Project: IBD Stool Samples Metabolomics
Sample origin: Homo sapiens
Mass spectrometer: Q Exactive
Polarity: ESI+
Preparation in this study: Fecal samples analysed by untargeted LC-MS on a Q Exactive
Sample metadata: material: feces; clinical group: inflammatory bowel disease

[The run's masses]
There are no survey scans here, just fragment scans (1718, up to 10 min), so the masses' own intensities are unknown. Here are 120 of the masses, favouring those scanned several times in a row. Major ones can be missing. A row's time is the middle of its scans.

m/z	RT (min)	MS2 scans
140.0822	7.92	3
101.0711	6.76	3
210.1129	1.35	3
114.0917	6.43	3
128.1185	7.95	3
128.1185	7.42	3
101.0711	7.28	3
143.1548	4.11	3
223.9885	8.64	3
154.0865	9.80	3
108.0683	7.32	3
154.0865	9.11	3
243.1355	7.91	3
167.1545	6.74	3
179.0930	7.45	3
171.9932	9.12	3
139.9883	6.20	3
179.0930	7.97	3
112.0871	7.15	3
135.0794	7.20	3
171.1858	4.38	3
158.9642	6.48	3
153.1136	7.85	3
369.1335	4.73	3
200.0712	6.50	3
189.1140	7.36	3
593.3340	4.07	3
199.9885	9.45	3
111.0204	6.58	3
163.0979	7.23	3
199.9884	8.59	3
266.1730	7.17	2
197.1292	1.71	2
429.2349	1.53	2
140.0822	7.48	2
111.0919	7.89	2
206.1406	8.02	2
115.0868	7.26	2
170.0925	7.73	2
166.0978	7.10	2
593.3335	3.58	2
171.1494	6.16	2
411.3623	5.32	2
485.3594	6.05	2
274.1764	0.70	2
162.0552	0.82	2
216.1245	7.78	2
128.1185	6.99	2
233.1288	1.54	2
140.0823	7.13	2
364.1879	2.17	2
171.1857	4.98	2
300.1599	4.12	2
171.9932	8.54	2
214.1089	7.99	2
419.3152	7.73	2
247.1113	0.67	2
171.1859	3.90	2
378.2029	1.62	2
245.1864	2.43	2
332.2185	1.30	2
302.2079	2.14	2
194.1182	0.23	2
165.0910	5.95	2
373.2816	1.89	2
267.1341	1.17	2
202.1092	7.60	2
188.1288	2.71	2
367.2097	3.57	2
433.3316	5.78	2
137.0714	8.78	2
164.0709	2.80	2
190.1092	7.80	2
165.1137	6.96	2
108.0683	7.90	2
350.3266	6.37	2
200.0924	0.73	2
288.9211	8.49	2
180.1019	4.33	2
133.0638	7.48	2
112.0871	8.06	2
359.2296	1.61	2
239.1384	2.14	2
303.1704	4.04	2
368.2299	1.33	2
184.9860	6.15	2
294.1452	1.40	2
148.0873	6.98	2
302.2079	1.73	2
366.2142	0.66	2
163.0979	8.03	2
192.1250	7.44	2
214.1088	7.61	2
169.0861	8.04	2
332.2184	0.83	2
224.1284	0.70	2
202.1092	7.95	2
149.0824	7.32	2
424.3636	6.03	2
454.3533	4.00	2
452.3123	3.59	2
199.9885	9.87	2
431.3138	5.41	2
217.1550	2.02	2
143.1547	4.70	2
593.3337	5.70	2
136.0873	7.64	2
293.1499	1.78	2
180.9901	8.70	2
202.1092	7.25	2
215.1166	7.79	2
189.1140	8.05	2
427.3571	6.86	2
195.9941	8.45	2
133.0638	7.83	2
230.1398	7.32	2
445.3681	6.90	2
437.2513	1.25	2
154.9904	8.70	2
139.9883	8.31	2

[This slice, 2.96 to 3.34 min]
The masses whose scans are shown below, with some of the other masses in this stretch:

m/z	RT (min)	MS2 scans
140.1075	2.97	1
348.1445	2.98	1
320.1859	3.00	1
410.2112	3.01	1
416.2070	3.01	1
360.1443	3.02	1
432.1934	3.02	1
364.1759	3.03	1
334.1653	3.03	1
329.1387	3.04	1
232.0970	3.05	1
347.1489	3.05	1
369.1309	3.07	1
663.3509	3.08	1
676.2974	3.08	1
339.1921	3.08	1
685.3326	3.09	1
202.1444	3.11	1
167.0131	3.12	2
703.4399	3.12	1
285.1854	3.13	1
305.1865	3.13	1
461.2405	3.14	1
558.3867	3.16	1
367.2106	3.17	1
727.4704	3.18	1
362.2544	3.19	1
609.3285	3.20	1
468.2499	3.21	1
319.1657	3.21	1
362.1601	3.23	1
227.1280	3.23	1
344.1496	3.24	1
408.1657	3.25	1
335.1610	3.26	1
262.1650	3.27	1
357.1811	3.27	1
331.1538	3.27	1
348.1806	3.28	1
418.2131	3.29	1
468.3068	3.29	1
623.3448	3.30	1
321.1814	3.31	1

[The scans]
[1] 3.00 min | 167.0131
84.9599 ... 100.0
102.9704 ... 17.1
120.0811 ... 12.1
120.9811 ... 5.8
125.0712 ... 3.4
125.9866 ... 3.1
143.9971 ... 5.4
Reads as calcium adduct ion (CaC5H7N2O2+). (p = 0.86)

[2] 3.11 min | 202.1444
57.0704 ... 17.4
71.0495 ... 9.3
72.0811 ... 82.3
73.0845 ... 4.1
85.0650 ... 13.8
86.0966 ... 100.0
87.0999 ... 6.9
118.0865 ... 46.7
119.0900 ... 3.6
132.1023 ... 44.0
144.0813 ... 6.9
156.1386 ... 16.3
Ion C10H20NO3+, likely [M+H]+ of C10H19NO3; structure open. (p = 0.98) Likely class: Carboxylic acids and derivatives.

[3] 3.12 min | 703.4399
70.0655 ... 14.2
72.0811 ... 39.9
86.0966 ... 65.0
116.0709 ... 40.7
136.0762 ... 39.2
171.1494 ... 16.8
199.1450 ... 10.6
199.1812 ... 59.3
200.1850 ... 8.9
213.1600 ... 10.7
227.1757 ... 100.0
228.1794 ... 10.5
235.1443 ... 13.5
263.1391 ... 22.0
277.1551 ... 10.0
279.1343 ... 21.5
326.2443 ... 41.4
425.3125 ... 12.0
Ion C36H59N6O8+, likely [M+H]+ of C36H58N6O8; structure open. (p = 0.91). Likely class: Carboxylic acids and derivatives.
Chance of each structure for C36H58N6O8 [M+H]+:
- CC(C)CC(N)C(=O)NC(CC(C)C)C(=O)NC(C(=O)NC(C(=O)NC(Cc1ccc(O)cc1)C(=O)N1CCCC1C(=O)O)C(C)C)C(C)C (in silico) 0.14
- none of these 0.86

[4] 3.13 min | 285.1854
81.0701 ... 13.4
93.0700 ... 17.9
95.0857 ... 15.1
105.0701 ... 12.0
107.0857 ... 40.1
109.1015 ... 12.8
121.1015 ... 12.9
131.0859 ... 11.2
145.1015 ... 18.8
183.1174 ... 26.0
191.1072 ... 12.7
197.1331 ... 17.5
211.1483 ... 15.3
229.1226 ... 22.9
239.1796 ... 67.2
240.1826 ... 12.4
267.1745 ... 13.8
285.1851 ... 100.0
Composition C19H25O2+; not identified further. (p = 1.00)

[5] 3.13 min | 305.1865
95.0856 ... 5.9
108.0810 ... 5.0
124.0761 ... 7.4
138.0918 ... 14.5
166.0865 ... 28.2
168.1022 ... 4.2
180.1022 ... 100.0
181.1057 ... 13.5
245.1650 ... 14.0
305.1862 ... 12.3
Composition C17H25N2O3+; not identified further. (p = 0.98)

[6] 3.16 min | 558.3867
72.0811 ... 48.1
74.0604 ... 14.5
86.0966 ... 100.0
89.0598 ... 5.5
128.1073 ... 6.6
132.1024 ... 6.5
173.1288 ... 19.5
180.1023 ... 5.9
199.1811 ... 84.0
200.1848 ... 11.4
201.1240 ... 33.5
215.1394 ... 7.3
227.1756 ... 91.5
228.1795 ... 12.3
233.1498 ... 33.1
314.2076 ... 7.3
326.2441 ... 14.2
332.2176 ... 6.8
Tentatively CCC(C)C(NC(=O)C(N)CC(C)C)C(=O)NC(CO)C(=O)NC(CC(C)C)C(=O)NC(CC(C)C)C(=O)O or a related isomer (C27H51N5O7, [M+H]+). (p = 0.51)

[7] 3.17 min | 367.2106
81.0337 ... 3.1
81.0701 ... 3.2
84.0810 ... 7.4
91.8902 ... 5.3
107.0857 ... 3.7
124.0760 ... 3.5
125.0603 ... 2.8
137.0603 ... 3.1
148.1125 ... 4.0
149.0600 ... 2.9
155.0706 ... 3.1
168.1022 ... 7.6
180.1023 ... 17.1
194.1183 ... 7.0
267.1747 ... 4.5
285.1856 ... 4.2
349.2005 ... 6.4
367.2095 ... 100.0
Losses from the precursor: H2O to 349.2005. Small ions: 148.1125 C10H14N+, 124.0760 C7H10NO+, 107.0857 C8H11+, 84.0810 C5H10N+, 81.0701 C6H9+. Often a marker: 84.0810 (lysine or pipecolate immonium); isomers are possible. Formula: undetermined. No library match.

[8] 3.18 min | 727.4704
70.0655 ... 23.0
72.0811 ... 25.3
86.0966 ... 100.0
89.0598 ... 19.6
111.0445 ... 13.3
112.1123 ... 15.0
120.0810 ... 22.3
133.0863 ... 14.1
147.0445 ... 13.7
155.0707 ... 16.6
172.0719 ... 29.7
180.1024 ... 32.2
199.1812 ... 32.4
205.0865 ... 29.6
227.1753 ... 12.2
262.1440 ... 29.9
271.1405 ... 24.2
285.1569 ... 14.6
Small ions: 172.0719 C6H10N3O3+, 120.0810 C8H10N+, 86.0966 C5H12N+, 72.0811 C4H10N+, 70.0655 C4H8N+. Often a marker: 120.0810 (phenylalanine immonium), 86.0966 (leucine or isoleucine immonium), 70.0655 (proline immonium); isomers are possible. Formula: undetermined. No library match.

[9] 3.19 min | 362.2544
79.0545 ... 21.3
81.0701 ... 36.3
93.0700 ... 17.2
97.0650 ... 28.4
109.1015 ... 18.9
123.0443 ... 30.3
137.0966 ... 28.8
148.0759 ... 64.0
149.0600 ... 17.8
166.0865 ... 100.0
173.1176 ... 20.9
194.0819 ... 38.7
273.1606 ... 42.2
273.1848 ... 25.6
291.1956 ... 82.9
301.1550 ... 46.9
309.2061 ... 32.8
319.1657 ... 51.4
Composition C18H36NO6+; not identified further. (p = 0.99)

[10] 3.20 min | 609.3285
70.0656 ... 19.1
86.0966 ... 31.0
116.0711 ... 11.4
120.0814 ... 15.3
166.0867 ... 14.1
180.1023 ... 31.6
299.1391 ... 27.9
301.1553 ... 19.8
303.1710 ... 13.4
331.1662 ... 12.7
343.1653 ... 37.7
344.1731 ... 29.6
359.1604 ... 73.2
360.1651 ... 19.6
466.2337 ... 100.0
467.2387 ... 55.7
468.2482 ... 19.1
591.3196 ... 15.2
Ion C33H45N4O7+, likely [M+H]+ of C33H44N4O7; structure open. (p = 0.96) Likely class: Tetrapyrroles and derivatives.

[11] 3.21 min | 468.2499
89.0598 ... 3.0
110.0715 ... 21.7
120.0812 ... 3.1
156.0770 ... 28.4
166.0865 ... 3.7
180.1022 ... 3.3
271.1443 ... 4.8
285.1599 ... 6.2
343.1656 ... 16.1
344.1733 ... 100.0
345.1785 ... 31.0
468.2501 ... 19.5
Best ion formula, uncertain: C26H34N3O5+. (p = 0.78)

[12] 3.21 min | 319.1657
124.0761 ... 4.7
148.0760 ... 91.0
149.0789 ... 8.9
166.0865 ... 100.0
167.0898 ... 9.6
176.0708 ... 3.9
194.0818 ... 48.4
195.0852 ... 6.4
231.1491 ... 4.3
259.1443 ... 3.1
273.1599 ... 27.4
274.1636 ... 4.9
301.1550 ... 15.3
Composition C17H23N2O4+; not identified further. (p = 1.00)

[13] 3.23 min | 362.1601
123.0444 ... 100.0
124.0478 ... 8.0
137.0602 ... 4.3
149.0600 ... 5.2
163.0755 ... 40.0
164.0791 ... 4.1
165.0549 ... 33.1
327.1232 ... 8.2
Tentatively 1,7-bis(3,4-dihydroxyphenyl)heptane-3,5-dione, O=C(CCc1ccc(O)c(O)c1)CC(=O)CCc1ccc(O)c(O)c1 or a related isomer (C19H20O6, [M+NH4]+). (p = 0.50).
Chance of each structure for C19H20O6 [M+NH4]+:
- 1,7-bis(3,4-dihydroxyphenyl)heptane-3,5-dione, O=C(CCc1ccc(O)c(O)c1)CC(=O)CCc1ccc(O)c(O)c1 0.28
- 1,7-bis(3,4-dihydroxyphenyl)-6-hydroxyhept-4-en-3-one, O=C(C=CC(O)Cc1ccc(O)c(O)c1)CCc1ccc(O)c(O)c1 0.13
- none of these 0.59

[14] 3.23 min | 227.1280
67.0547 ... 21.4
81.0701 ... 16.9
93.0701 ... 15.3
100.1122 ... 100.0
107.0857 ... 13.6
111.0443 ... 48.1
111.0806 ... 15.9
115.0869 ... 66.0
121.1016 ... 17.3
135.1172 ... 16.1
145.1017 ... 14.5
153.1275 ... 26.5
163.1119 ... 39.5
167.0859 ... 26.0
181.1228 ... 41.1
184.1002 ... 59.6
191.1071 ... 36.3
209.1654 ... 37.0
Losses from the precursor: 2 H2O to 191.1071, CH2O2 to 181.1228, CH2O2 + H2O to 163.1119, C2H2O3 to 153.1275. Small ions: 163.1119 C11H15O+, 153.1275 C10H17O+, 121.1016 C9H13+, 111.0443 C6H7O2+, 67.0547 C5H7+. Formula: undetermined. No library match.

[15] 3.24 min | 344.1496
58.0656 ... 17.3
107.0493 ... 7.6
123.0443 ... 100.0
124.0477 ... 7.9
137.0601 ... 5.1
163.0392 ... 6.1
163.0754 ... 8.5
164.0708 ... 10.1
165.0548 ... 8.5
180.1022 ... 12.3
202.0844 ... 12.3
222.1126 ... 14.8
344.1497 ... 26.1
Composition C19H22NO5+; not identified further. (p = 0.98)

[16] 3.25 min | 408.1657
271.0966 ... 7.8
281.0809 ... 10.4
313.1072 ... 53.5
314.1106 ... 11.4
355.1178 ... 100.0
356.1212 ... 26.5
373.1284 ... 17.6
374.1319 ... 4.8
Losses from the precursor: H2O + NH3 to 373.1284. Tentatively COc1cc(CCC(=O)O)cc(-c2cc(CCC(=O)O)cc(OC)c2O)c1O (C20H22O8, [M+NH4]+). (p = 0.64). Likely class: Phenylpropanoic acids.
Chance of each structure for C20H22O8 [M+NH4]+:
- COc1cc(CCC(=O)O)cc(-c2cc(CCC(=O)O)cc(OC)c2O)c1O 0.64
- none of these 0.36

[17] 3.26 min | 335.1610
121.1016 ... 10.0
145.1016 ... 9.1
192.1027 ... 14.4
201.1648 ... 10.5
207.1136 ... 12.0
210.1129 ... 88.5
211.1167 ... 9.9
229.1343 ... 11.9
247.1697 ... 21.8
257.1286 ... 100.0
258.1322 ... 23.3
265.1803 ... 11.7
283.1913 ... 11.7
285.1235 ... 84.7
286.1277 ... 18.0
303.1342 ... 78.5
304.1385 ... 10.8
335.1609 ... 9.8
Ion C17H23N2O5+, likely [M+H]+ of C17H22N2O5; structure open. (p = 0.92)

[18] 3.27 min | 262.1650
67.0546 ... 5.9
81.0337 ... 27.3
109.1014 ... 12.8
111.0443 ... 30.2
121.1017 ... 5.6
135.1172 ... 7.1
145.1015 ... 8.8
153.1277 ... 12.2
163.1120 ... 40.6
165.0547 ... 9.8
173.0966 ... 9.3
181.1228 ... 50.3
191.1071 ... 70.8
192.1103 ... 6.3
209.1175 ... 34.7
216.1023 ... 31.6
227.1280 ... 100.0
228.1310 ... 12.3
Ion C12H24NO5+, likely [M+NH4]+ of C12H20O5; structure open. (p = 0.98)

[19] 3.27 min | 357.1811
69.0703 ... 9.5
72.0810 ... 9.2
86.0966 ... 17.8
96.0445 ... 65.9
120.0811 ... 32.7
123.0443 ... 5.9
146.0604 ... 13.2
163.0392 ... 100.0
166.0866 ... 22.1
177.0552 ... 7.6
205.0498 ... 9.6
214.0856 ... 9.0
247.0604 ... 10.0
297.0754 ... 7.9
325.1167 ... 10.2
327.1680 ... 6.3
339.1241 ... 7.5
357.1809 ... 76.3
Best ion formula, uncertain: C20H25N2O4+. This ion alone may not settle the call. (p = 0.58)

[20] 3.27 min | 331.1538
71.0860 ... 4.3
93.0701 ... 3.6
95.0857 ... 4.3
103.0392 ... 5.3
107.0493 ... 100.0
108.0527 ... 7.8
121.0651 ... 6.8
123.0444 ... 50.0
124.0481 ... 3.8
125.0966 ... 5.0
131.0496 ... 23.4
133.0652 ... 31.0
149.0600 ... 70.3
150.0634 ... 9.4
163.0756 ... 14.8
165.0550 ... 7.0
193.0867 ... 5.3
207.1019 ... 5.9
[M+H]+ of C19H22O5. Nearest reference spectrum 3-Heptanone, 7-(3,4-dihydroxyphenyl)-5-hydroxy-1-(4-hydroxyphenyl)-, O=C(CCc1ccc(O)cc1)CC(O)CCc1ccc(O)c(O)c1; the fit is partial, so an isomer is as likely. Belongs to Diarylheptanoids.

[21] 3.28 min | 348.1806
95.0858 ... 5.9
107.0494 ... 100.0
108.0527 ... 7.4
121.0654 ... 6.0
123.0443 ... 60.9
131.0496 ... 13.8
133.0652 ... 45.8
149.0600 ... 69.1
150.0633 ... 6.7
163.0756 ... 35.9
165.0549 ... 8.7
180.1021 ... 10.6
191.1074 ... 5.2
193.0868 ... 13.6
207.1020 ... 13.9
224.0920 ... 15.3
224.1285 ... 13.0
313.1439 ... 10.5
Elutes with scan 20, and the two masses fit one molecule, C19H22O5, as [M+H]+ there and [M+NH4]+ here. Without that clue: Losses from the precursor: H2O + NH3 to 313.1439. Tentatively O=C(CCc1ccc(O)c(O)c1)CC(O)CCc1ccc(O)cc1 or a related isomer (C19H22O5, [M+NH4]+). (p = 0.51). Likely class: Diarylheptanoids.
Chance of each structure for C19H22O5 [M+NH4]+:
- O=C(CCc1ccc(O)c(O)c1)CC(O)CCc1ccc(O)cc1 0.25
- O=C(CCc1ccc(O)c(O)c1)CCC(O)Cc1ccc(O)cc1 (in silico) 0.03
- none of these 0.72

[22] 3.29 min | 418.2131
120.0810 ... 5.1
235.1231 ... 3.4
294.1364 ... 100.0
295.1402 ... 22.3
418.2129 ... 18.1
Small ions: 120.0810 C8H10N+. Tentative formulas, best first: C25H28N3O3+ 0.78. If right, neutral C25H27N3O3, [M+H]+. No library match.

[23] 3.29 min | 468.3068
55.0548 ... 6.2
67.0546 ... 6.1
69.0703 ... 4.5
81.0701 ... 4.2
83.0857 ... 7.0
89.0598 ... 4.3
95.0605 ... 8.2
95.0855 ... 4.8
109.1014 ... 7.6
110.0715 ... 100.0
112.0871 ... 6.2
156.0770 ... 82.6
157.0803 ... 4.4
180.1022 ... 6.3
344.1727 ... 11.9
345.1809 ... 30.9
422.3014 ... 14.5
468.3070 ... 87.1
Ion C24H42N3O6+, likely [M+H]+ of C24H41N3O6; structure open. (p = 0.92)

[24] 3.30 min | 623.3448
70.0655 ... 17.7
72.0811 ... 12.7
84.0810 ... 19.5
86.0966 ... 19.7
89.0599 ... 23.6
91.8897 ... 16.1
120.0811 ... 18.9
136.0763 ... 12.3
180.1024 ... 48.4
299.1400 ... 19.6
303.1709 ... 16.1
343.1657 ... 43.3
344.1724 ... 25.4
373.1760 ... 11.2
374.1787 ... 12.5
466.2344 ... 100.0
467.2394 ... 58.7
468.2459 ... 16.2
Best ion formula, uncertain: C34H47N4O7+. (p = 0.59)

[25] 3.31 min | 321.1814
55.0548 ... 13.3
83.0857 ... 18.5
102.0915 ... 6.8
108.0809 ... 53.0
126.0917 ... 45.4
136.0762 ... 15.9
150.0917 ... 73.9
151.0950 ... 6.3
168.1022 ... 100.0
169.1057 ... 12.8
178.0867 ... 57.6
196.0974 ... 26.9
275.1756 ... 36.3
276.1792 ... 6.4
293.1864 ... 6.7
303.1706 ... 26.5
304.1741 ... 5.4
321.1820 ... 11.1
Ion C17H25N2O4+, likely [M+H]+ of C17H24N2O4; structure open. (p = 0.92)

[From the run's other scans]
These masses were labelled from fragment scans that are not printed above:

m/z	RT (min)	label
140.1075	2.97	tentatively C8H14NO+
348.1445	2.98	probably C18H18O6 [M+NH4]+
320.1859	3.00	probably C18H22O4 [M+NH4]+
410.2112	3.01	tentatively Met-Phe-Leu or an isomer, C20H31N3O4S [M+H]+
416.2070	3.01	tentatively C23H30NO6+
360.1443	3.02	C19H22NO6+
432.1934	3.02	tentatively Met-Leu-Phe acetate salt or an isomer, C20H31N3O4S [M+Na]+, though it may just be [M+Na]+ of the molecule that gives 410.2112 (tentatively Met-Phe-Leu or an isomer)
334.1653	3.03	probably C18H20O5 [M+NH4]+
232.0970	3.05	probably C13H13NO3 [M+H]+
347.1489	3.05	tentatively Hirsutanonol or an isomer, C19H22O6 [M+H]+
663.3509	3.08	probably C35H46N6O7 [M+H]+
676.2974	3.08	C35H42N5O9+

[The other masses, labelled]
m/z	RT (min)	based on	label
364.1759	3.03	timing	probably [M+NH4]+ of the molecule that gives 347.1489 (tentatively Hirsutanonol or an isomer)
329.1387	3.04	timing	probably [M+H-H2O]+ of the molecule that gives 347.1489 (tentatively Hirsutanonol or an isomer)
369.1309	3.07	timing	probably [M+Na]+ of the molecule that gives 347.1489 (tentatively Hirsutanonol or an isomer)
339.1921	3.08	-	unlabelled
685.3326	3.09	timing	probably [M+Na]+ of the molecule that gives 663.3509 (C35H46N6O7)
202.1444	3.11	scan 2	probably C10H19NO3 [M+H]+
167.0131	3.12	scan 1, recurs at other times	probably a calcium adduct ion (perhaps background, or a peak's tail)
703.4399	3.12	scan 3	probably C36H58N6O8 [M+H]+
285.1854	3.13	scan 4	C19H25O2+
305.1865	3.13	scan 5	C17H25N2O3+
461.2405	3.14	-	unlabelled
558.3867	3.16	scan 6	tentatively CCC(C)C(NC(=O)C(N)CC(C)C)C(=O)NC(CO)C(=O)NC(CC(C)C)C(=O)NC(CC(C)C)C(=O)O or an isomer, C27H51N5O7 [M+H]+
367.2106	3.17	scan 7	unlabelled
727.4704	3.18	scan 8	unlabelled
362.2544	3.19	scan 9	C18H36NO6+
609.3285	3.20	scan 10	probably C33H44N4O7 [M+H]+
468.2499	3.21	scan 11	tentatively C26H34N3O5+
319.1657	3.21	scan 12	C17H23N2O4+
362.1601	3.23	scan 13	tentatively 1,7-bis(3,4-dihydroxyphenyl)heptane-3,5-dione or an isomer, C19H20O6 [M+NH4]+
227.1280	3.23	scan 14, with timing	probably [M+H-H2O]+ of the molecule that gives 262.1650 (C12H20O5)
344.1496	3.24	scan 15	C19H22NO5+
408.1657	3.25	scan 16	tentatively COc1cc(CCC(=O)O)cc(-c2cc(CCC(=O)O)cc(OC)c2O)c1O, C20H22O8 [M+NH4]+
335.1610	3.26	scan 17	probably C17H22N2O5 [M+H]+
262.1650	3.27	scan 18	probably C12H20O5 [M+NH4]+
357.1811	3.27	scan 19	tentatively C20H25N2O4+
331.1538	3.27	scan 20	tentatively 3-Heptanone, 7-(3,4-dihydroxyphenyl)-5-hydroxy-1-(4-hydroxyphenyl)- or an isomer, C19H22O5 [M+H]+
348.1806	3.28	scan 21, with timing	tentatively O=C(CCc1ccc(O)c(O)c1)CC(O)CCc1ccc(O)cc1 or an isomer, C19H22O5 [M+NH4]+, though it may just be [M+NH4]+ of the molecule that gives 331.1538 (C19H22O5)
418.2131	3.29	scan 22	unlabelled
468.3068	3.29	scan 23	probably C24H41N3O6 [M+H]+
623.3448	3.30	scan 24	tentatively C34H47N4O7+
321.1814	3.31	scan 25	probably C17H24N2O4 [M+H]+

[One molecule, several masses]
- At 3.05 min, 4 masses probably come from one molecule, tentatively Hirsutanonol or an isomer (C19H22O6): 347.1489 [M+H]+, 369.1309 [M+Na]+, 364.1759 [M+NH4]+ and 329.1387 [M+H-H2O]+.
- At 3.08 min, 2 masses probably come from one molecule, C35H46N6O7: 663.3509 [M+H]+ and 685.3326 [M+Na]+.
- At 3.27 min, 2 masses probably come from one molecule, C12H20O5: 262.1650 [M+NH4]+ and 227.1280 [M+H-H2O]+.